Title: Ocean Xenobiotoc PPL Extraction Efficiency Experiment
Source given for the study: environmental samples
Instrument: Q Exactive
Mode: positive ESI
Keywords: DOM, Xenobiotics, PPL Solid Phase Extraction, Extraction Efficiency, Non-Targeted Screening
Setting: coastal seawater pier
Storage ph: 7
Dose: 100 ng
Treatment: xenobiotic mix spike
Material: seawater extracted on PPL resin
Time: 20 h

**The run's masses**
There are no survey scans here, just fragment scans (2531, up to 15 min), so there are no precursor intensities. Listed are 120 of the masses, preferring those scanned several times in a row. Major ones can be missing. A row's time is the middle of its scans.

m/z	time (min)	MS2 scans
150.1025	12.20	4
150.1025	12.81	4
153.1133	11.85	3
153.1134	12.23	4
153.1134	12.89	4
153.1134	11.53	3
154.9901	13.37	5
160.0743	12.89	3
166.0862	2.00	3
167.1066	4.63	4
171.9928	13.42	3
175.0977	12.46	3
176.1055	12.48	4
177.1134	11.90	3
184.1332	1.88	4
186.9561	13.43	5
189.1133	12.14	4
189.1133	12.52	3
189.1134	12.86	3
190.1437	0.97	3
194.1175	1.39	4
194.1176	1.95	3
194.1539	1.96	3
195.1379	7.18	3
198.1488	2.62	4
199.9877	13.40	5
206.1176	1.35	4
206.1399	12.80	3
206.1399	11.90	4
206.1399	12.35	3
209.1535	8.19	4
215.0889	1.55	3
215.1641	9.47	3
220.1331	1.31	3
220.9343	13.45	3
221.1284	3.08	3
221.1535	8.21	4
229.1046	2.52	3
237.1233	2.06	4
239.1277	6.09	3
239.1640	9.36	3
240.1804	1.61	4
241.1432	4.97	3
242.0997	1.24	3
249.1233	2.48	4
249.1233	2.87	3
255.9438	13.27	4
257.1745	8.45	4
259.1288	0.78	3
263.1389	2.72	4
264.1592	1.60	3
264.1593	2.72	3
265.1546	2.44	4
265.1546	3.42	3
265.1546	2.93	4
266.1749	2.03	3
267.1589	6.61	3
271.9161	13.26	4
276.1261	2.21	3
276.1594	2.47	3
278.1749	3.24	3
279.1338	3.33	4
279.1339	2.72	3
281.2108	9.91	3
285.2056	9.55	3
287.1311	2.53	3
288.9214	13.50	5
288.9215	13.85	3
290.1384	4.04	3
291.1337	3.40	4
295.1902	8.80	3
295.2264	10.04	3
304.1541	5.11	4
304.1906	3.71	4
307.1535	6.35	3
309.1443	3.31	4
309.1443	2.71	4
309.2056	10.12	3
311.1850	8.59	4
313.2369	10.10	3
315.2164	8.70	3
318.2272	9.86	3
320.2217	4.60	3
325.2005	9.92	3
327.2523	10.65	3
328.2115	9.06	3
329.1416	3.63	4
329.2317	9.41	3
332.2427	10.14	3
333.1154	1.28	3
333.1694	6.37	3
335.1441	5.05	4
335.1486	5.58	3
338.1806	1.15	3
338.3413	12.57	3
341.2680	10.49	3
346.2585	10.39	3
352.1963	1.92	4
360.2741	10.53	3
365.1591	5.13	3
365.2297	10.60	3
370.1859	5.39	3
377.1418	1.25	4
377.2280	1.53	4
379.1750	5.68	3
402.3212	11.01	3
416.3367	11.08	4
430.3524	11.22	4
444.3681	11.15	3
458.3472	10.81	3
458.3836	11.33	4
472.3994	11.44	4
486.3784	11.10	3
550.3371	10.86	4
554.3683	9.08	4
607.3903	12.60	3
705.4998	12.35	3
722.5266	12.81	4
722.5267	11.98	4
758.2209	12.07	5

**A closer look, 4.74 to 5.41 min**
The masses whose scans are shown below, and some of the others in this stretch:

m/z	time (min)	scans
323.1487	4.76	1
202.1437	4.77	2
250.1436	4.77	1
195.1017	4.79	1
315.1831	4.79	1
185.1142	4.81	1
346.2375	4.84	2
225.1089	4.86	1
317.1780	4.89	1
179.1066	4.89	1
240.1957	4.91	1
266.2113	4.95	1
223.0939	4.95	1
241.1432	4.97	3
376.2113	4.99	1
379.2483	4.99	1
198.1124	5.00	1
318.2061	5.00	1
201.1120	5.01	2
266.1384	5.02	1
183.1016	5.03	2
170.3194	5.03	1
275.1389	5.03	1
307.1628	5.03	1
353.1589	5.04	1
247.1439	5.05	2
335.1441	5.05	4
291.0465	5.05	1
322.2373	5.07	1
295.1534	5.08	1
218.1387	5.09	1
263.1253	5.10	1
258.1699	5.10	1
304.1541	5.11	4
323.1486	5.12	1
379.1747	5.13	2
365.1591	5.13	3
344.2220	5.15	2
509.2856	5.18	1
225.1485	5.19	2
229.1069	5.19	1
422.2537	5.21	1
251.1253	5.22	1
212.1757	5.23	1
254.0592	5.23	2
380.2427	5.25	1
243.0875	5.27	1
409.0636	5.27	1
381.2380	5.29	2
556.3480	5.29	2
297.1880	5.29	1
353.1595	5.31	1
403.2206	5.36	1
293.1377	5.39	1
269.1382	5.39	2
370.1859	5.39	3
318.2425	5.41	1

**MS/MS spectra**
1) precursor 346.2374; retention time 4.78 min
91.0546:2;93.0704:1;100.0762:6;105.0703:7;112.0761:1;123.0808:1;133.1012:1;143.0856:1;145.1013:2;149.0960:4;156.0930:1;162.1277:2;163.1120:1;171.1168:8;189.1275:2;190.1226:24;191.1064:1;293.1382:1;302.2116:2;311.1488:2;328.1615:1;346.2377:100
The ion is C21H32NO3+. Confidence 0.99.
Annotated peaks: 346.2377: precursor; 302.2116: C19H28NO2+; 191.1064: C12H15O2+; 190.1226: C12H16NO+; 189.1275: C13H17O+; 171.1168: C13H15+; 163.1120: C11H15O+; 162.1277: C11H16N+; 149.0960: C10H13O+; 145.1013: C11H13+; 143.0856: C11H11+; 123.0808: C8H11O+; 112.0761: C6H10NO+; 105.0703: C8H9+; 100.0762: C5H10NO+; 93.0704: C7H9+; 91.0546: C7H7+

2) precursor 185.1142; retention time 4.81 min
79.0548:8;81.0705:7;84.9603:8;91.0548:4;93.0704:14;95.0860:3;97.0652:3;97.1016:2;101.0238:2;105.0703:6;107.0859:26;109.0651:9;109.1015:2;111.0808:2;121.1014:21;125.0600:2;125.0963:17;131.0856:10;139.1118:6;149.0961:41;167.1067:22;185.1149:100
Low-mass fragments fit 125.0600 C7H9O2+.

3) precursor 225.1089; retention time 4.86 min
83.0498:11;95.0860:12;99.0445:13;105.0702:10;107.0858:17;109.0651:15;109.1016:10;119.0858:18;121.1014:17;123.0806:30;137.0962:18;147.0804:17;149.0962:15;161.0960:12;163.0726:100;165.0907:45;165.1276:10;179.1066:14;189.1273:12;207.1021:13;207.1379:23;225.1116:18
Tentative composition C10H18NaO4+. This spectrum alone may not be enough to confirm it. Confidence 0.51.
Annotated peaks: 225.1116: precursor; 165.0907: C10H13O2+; 163.0726: C8H12NaO2+; 149.0962: C10H13O+; 147.0804: C10H11O+; 137.0962: C9H13O+; 123.0806: C8H11O+; 119.0858: C9H11+; 109.1016: C8H13+; 109.0651: C7H9O+; 107.0858: C8H11+; 105.0702: C8H9+; 99.0445: C5H7O2+; 95.0860: C7H11+; 83.0498: C5H7O+

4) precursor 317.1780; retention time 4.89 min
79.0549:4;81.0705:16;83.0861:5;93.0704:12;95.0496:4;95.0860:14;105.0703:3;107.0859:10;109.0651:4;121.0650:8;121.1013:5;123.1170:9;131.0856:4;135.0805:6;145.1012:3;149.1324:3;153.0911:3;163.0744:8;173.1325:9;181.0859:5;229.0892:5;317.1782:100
C16H29O4S+ fits the precursor's mass; [M+H]+ of C16H28O4S. Structure not assigned.
Annotated peaks: 317.1782: precursor; 229.0892: C11H17O3S+; 181.0859: C10H13O3+; 173.1325: C13H17+; 153.0911: C9H13O2+; 149.1324: C11H17+; 145.1012: C11H13+; 135.0805: C9H11O+; 131.0856: C10H11+; 123.1170: C9H15+; 121.0650: C8H9O+; 109.0651: C7H9O+; 107.0859: C8H11+; 105.0703: C8H9+; 95.0860: C7H11+; 95.0496: C6H7O+; 93.0704: C7H9+; 83.0861: C6H11+; 81.0705: C6H9+; 79.0549: C6H7+

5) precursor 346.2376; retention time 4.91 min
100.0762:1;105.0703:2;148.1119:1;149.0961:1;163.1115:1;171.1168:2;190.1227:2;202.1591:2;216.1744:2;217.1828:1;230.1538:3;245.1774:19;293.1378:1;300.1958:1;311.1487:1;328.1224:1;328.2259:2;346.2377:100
The ion is C21H32NO3+. Confidence 0.99.
Annotated peaks: 346.2377: precursor; 245.1774: C16H23NO+•; 230.1538: C15H20NO+; 216.1744: C15H22N+; 202.1591: C14H20N+; 190.1227: C12H16NO+; 171.1168: C13H15+; 149.0961: C10H13O+; 148.1119: C10H14N+; 105.0703: C8H9+; 100.0762: C5H10NO+
Chance of each structure for C21H31NO3 [M+H]+: C=C1C2CCC3(C1O)C1CC4C5(C)CCC(O)C4(C1N(C)C5)C3C2O, p=0.11; other, p=0.89

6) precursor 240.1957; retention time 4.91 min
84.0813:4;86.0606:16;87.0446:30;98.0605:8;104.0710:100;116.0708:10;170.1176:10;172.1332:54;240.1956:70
C14H26NO2+; most likely C14H25NO2 as [M+H]+. No structure assigned. Confidence 0.93.
Annotated peaks: 240.1956: precursor; 172.1332: C9H18NO2+; 170.1176: C9H16NO2+; 116.0708: C5H10NO2+; 104.0710: C4H10NO2+; 98.0605: C5H8NO+; 87.0446: C4H7O2+; 86.0606: C4H8NO+
Chance of each structure for C14H25NO2 [M+H]+: CC(C)=CCN(CC=C(C)C)CCCC(=O)O (in silico), p=0.11; other, p=0.89

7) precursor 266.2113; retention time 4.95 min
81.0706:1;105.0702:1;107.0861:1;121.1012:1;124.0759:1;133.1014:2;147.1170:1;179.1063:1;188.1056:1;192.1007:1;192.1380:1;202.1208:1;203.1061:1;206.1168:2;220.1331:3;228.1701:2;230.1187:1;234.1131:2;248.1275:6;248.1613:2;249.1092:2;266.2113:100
Tentative composition C16H28NO2+. This spectrum alone may not be enough to confirm it.

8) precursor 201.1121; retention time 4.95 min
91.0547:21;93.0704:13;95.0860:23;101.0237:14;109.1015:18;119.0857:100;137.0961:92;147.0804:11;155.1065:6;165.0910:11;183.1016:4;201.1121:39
The ion is C10H17O4+. Confidence 1.00.
Annotated peaks: 201.1121: precursor; 183.1016: C10H15O3+; 165.0910: C10H13O2+; 155.1065: C9H15O2+; 147.0804: C10H11O+; 137.0961: C9H13O+; 119.0857: C9H11+; 109.1015: C8H13+; 101.0237: C4H5O3+; 95.0860: C7H11+; 93.0704: C7H9+; 91.0547: C7H7+

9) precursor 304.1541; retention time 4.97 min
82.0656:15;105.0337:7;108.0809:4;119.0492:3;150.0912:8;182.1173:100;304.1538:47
Level 2: Cocaine | C17H21NO4 | [M+H]+ | COC(=O)C1C(OC(=O)c2ccccc2)CC2CCC1N2C. (Benzene and substituted derivatives).
Annotated peaks: 304.1538: precursor; 182.1173: C10H16NO2+ from *C1CC2CCC(C1C(=O)OC)N2C; 150.0912: C9H12NO+; 119.0492: C8H7O+; 108.0809: C7H10N+; 105.0337: C7H5O+ benzoyl; 82.0656: C5H8N+

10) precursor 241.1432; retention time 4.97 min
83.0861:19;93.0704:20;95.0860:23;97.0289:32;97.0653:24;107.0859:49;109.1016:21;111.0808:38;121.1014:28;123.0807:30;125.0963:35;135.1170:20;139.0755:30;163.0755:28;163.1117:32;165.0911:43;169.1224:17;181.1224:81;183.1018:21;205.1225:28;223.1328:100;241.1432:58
The ion is C13H21O4+. May be an in-source fragment. Confidence 1.00.
Annotated peaks: 241.1432: precursor; 223.1328: C13H19O3+; 205.1225: C13H17O2+; 183.1018: C10H15O3+; 181.1224: C11H17O2+; 169.1224: C10H17O2+; 165.0911: C10H13O2+; 163.1117: C11H15O+; 163.0755: C10H11O2+; 139.0755: C8H11O2+; 135.1170: C10H15+; 125.0963: C8H13O+; 123.0807: C8H11O+; 111.0808: C7H11O+; 109.1016: C8H13+; 107.0859: C8H11+; 97.0653: C6H9O+; 97.0289: C5H5O2+; 95.0860: C7H11+; 93.0704: C7H9+; 83.0861: C6H11+

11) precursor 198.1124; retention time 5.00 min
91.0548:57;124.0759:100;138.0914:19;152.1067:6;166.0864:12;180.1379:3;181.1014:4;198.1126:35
The ion is C10H16NO3+. Confidence 1.00.
Annotated peaks: 198.1126: precursor; 166.0864: C9H12NO2+; 152.1067: C9H14NO+; 138.0914: C8H12NO+; 124.0759: C7H10NO+; 91.0548: C7H7+

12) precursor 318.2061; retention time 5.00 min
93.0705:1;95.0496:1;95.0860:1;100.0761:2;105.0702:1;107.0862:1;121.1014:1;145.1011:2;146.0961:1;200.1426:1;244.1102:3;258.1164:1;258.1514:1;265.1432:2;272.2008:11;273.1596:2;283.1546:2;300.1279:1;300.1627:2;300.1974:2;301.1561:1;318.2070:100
The ion is C19H28NO3+. Confidence 0.99.
Annotated peaks: 318.2070: precursor; 300.1974: C19H26NO2+; 272.2008: C18H26NO+; 244.1102: C15H16O3+•; 146.0961: C10H12N+; 145.1011: C11H13+; 107.0862: C8H11+; 105.0702: C8H9+; 100.0761: C5H10NO+; 95.0860: C7H11+; 95.0496: C6H7O+; 93.0705: C7H9+

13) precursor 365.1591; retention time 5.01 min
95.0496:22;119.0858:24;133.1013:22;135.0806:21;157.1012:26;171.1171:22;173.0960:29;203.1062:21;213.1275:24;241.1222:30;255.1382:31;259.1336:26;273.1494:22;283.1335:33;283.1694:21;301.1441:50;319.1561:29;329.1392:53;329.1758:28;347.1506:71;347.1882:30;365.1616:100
C19H25O7+; most likely C19H24O7 as [M+H]+. No structure assigned. Confidence 0.86.
Annotated peaks: 365.1616: precursor; 347.1506: C19H23O6+; 329.1392: C19H21O5+; 301.1441: C18H21O4+; 283.1335: C18H19O3+; 273.1494: C17H21O3+; 259.1336: C16H19O3+; 255.1382: C17H19O2+; 241.1222: C16H17O2+; 213.1275: C15H17O+; 203.1062: C13H15O2+; 173.0960: C12H13O+; 171.1171: C13H15+; 157.1012: C12H13+; 135.0806: C9H11O+; 119.0858: C9H11+; 95.0496: C6H7O+

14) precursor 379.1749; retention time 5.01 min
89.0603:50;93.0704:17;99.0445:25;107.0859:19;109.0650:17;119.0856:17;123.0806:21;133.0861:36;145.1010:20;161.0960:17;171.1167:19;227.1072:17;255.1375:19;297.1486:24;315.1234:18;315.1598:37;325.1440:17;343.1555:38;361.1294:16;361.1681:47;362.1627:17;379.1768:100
C20H27O7+; most likely C20H26O7 as [M+H]+. No structure assigned. Confidence 0.93.
Annotated peaks: 379.1768: precursor; 343.1555: C20H23O5+; 325.1440: C20H21O4+; 315.1598: C19H23O4+; 315.1234: C18H19O5+; 297.1486: C19H21O3+; 227.1072: C15H15O2+; 171.1167: C13H15+; 161.0960: C11H13O+; 145.1010: C11H13+; 123.0806: C8H11O+; 119.0856: C9H11+; 109.0650: C7H9O+; 107.0859: C8H11+; 99.0445: C5H7O2+; 93.0704: C7H9+; 89.0603: C4H9O2+

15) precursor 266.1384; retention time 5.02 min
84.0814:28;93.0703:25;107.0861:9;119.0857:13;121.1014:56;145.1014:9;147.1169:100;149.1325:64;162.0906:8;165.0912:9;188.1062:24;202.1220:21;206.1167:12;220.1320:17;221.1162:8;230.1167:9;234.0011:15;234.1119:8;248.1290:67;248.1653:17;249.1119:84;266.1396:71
The ion is C14H20NO4+. Confidence 0.99.
Annotated peaks: 266.1396: precursor; 249.1119: C14H17O4+; 248.1290: C14H18NO3+; 165.0912: C10H13O2+; 149.1325: C11H17+; 147.1169: C11H15+; 145.1014: C11H13+; 119.0857: C9H11+; 107.0861: C8H11+; 93.0703: C7H9+; 84.0814: C5H10N+

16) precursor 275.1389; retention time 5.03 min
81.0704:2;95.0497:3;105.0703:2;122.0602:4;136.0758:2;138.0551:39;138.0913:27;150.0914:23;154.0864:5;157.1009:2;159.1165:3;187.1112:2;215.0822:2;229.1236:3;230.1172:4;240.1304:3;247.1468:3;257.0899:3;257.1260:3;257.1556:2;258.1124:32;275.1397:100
C15H19N2O3+; most likely C15H18N2O3 as [M+H]+. No structure assigned. Confidence 0.94.
Annotated peaks: 275.1397: precursor; 258.1124: C15H16NO3+; 230.1172: C14H16NO2+; 215.0822: C12H11N2O2+; 159.1165: C12H15+; 157.1009: C12H13+; 154.0864: C8H12NO2+; 150.0914: C9H12NO+; 138.0913: C8H12NO+; 138.0551: C7H8NO2+; 136.0758: C8H10NO+; 122.0602: C7H8NO+; 105.0703: C8H9+; 95.0497: C6H7O+; 81.0704: C6H9+

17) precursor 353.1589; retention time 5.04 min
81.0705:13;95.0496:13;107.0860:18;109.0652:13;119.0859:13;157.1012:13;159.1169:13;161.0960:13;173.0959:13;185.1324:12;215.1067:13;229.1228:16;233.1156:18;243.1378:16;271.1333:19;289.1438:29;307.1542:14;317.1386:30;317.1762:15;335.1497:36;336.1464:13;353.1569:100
Level 3: related to the [M+H]+ ion of Verrucarol, CC1=CC2OC3CC(O)C(C)(C2(CO)CC1)C31CO1, with +C3H2O3 (+86.0004 Da). Likely C18H24O7, observed as [M+H]+. The formula is firmer than the structure.
Annotated peaks: 353.1569: precursor; 335.1497: C18H23O6+; 317.1386: C18H21O5+; 289.1438: C17H21O4+; 271.1333: C17H19O3+; 185.1324: C14H17+; 173.0959: C12H13O+; 161.0960: C11H13O+; 159.1169: C12H15+; 157.1012: C12H13+; 119.0859: C9H11+; 109.0652: C7H9O+; 107.0860: C8H11+; 95.0496: C6H7O+; 81.0705: C6H9+

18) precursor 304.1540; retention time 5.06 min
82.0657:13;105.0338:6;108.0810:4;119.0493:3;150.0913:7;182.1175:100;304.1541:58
[M+H]+ of Cocaine (C17H21NO4); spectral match. COC(=O)C1C(OC(=O)c2ccccc2)CC2CCC1N2C. Compound class: Benzenoids > Benzene and substituted derivatives.
Annotated peaks: 304.1541: precursor; 182.1175: C10H16NO2+ from *C1CC2CCC(C1C(=O)OC)N2C; 150.0913: C9H12NO+; 119.0493: C8H7O+; 108.0810: C7H10N+; 105.0338: C7H5O+ benzoyl; 82.0657: C5H8N+

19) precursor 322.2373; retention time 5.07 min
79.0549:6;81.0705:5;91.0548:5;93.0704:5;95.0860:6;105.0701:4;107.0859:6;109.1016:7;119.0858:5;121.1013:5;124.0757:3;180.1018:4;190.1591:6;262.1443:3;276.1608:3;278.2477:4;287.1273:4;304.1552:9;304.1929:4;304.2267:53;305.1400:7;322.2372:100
The ion is C19H32NO3+.

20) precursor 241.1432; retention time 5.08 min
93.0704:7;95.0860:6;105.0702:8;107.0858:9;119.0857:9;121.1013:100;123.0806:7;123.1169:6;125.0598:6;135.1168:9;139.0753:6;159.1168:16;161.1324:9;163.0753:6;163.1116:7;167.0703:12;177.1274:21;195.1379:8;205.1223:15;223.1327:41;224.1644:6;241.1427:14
The ion is C13H21O4+. May be an in-source fragment. Confidence 1.00.
Annotated peaks: 241.1427: precursor; 223.1327: C13H19O3+; 205.1223: C13H17O2+; 195.1379: C12H19O2+; 177.1274: C12H17O+; 167.0703: C9H11O3+; 163.1116: C11H15O+; 163.0753: C10H11O2+; 161.1324: C12H17+; 159.1168: C12H15+; 139.0753: C8H11O2+; 135.1168: C10H15+; 125.0598: C7H9O2+; 123.1169: C9H15+; 123.0806: C8H11O+; 119.0857: C9H11+; 107.0858: C8H11+; 105.0702: C8H9+; 95.0860: C7H11+; 93.0704: C7H9+

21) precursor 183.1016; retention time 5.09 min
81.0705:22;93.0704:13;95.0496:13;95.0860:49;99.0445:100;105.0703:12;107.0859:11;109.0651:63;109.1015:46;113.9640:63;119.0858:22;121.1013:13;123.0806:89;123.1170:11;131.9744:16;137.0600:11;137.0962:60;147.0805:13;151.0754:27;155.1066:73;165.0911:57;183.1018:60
The ion is C10H15O3+. Confidence 0.99.
Annotated peaks: 183.1018: precursor; 165.0911: C10H13O2+; 155.1066: C9H15O2+; 151.0754: C9H11O2+; 147.0805: C10H11O+; 137.0962: C9H13O+; 137.0600: C8H9O2+; 123.0806: C8H11O+; 119.0858: C9H11+; 109.1015: C8H13+; 109.0651: C7H9O+; 107.0859: C8H11+; 105.0703: C8H9+; 99.0445: C5H7O2+; 95.0860: C7H11+; 95.0496: C6H7O+; 93.0704: C7H9+; 81.0705: C6H9+

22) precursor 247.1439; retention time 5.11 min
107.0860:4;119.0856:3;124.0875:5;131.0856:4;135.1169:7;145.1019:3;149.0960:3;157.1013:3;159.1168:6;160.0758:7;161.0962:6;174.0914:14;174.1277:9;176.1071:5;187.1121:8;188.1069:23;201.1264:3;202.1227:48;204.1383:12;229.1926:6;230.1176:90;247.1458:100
The ion is C14H19N2O2+. Confidence 0.97.
Annotated peaks: 247.1458: precursor; 230.1176: C14H16NO2+; 204.1383: C13H18NO+; 202.1227: C13H16NO+; 188.1069: C12H14NO+; 187.1121: C13H15O+; 176.1071: C11H14NO+; 174.1277: C12H16N+; 174.0914: C11H12NO+; 161.0962: C11H13O+; 160.0758: C10H10NO+; 159.1168: C12H15+; 135.1169: C10H15+; 131.0856: C10H11+; 107.0860: C8H11+

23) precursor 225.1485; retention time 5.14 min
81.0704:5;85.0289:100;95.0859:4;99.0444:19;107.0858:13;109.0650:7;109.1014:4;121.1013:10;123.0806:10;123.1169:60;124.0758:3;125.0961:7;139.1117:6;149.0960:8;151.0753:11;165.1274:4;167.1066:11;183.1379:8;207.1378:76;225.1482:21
The ion is C13H21O3+. Confidence 1.00.
Annotated peaks: 225.1482: precursor; 207.1378: C13H19O2+; 183.1379: C11H19O2+; 167.1066: C10H15O2+; 151.0753: C9H11O2+; 149.0960: C10H13O+; 139.1117: C9H15O+; 125.0961: C8H13O+; 123.1169: C9H15+; 123.0806: C8H11O+; 109.0650: C7H9O+; 107.0858: C8H11+; 99.0444: C5H7O2+; 95.0859: C7H11+; 85.0289: C4H5O2+; 81.0704: C6H9+

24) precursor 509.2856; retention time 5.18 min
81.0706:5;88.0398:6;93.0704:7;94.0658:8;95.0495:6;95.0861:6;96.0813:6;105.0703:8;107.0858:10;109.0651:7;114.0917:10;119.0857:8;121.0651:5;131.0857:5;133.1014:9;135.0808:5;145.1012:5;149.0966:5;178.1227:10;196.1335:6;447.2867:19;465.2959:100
Tentative composition C26H41N2O8+. Confidence 0.65.
Annotated peaks: 465.2959: C25H41N2O6+; 447.2867: C25H39N2O5+; 196.1335: C11H18NO2+; 178.1227: C11H16NO+; 149.0966: C10H13O+; 145.1012: C11H13+; 135.0808: C9H11O+; 131.0857: C10H11+; 121.0651: C8H9O+; 119.0857: C9H11+; 114.0917: C6H12NO+; 109.0651: C7H9O+; 107.0858: C8H11+; 105.0703: C8H9+; 96.0813: C6H10N+; 95.0861: C7H11+; 95.0495: C6H7O+; 94.0658: C6H8N+; 93.0704: C7H9+; 88.0398: C3H6NO2+; 81.0706: C6H9+

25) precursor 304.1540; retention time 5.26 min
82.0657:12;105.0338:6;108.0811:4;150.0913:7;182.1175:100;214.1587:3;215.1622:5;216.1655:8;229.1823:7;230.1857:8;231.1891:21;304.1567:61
C17H22NO4+; most likely C17H21NO4 as [M+H]+. No structure assigned. Confidence 1.00. Likely class: Benzene and substituted derivatives.
Annotated peaks: 304.1567: precursor; 182.1175: C10H16NO2+; 150.0913: C9H12NO+; 105.0338: C7H5O+; 82.0657: C5H8N+
Chance of each structure for C17H21NO4 [M+H]+: Cocaine, COC(=O)C1C(OC(=O)c2ccccc2)CC2CCC1N2C, p=0.14; other, p=0.86

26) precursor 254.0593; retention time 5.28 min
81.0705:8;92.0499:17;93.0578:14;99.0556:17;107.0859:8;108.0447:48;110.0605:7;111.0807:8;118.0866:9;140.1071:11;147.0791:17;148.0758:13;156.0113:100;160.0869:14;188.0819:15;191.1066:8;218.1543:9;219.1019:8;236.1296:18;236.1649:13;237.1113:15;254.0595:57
C10H12N3O3S+; most likely C10H11N3O3S as [M+H]+. No structure assigned. Confidence 0.99. Likely class: Benzene and substituted derivatives.
Annotated peaks: 254.0595: precursor; 188.0819: C10H10N3O+; 160.0869: C9H10N3+; 156.0113: C6H6NO2S+; 148.0758: C9H10NO+; 147.0791: C8H9N3+•; 111.0807: C7H11O+; 110.0605: C6H8NO+; 108.0447: C6H6NO+; 107.0859: C8H11+; 99.0556: C4H7N2O+; 93.0578: C6H7N+•; 92.0499: C6H6N+; 81.0705: C6H9+

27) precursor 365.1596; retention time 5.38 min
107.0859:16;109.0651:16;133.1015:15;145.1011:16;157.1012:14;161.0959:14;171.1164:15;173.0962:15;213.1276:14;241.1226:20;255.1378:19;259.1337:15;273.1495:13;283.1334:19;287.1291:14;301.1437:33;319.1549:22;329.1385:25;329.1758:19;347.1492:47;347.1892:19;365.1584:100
The ion is C19H25O7+. Confidence 1.00.
Annotated peaks: 365.1584: precursor; 347.1492: C19H23O6+; 329.1385: C19H21O5+; 319.1549: C18H23O5+; 301.1437: C18H21O4+; 287.1291: C17H19O4+; 283.1334: C18H19O3+; 273.1495: C17H21O3+; 259.1337: C16H19O3+; 255.1378: C17H19O2+; 241.1226: C16H17O2+; 213.1276: C15H17O+; 173.0962: C12H13O+; 171.1164: C13H15+; 161.0959: C11H13O+; 157.1012: C12H13+; 145.1011: C11H13+; 109.0651: C7H9O+; 107.0859: C8H11+

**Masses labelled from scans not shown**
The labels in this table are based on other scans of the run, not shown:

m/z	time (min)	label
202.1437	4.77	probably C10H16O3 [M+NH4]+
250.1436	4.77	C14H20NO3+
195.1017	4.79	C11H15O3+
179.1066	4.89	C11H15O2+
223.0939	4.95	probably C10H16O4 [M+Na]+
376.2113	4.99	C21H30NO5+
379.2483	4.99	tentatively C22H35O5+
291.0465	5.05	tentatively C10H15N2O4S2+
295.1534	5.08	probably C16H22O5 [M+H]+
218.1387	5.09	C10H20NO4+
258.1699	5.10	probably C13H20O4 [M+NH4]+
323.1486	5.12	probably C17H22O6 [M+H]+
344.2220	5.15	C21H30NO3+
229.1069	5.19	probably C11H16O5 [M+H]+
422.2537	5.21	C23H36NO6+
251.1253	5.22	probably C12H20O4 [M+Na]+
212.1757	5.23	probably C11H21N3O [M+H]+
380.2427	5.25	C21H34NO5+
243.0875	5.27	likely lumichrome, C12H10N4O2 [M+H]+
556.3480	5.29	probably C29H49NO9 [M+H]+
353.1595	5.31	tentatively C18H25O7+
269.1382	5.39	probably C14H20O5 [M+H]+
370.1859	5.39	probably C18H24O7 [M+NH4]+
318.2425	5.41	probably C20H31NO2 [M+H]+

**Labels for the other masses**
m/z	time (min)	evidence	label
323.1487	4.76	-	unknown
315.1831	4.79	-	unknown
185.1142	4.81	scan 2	unknown
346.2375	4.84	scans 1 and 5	C21H32NO3+
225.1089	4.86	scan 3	tentatively C10H18NaO4+
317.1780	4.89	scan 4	probably C16H28O4S [M+H]+
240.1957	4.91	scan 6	probably C14H25NO2 [M+H]+
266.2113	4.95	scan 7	tentatively C16H28NO2+
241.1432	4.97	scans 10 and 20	C13H21O4+
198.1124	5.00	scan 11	C10H16NO3+
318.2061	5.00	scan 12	C19H28NO3+
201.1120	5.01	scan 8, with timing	probably [M+H]+ of the molecule that gives 223.0939 (C10H16O4)
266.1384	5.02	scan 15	C14H20NO4+
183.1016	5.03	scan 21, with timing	probably [M+H-H2O]+ of the molecule that gives 223.0939 (C10H16O4)
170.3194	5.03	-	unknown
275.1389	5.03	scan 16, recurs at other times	probably C15H18N2O3 [M+H]+ (perhaps background, or a peak's tail)
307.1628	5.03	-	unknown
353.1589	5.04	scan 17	probably C18H24O7 [M+H]+
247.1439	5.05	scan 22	C14H19N2O2+
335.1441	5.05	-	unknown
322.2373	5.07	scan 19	probably C19H32NO3+
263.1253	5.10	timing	probably [M+Na]+ of the molecule that gives 258.1699 (C13H20O4)
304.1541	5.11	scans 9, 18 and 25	putatively Cocaine, C17H21NO4 [M+H]+
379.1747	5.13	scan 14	probably C20H26O7 [M+H]+
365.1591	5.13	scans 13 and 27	probably C19H24O7 [M+H]+
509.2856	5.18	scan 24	tentatively C26H41N2O8+
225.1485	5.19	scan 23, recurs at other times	C13H21O3+ (perhaps background, or a peak's tail)
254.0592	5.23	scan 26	probably C10H11N3O3S [M+H]+
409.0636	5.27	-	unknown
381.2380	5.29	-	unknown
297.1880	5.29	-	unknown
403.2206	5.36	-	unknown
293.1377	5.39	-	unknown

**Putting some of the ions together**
- At 4.95 min, 3 masses probably come from one molecule, C10H16O4: 223.0939 [M+Na]+, 201.1120 [M+H]+ and 183.1016 [M+H-H2O]+.
- At 5.10 min, 2 masses probably come from one molecule, C13H20O4: 258.1699 [M+NH4]+ and 263.1253 [M+Na]+.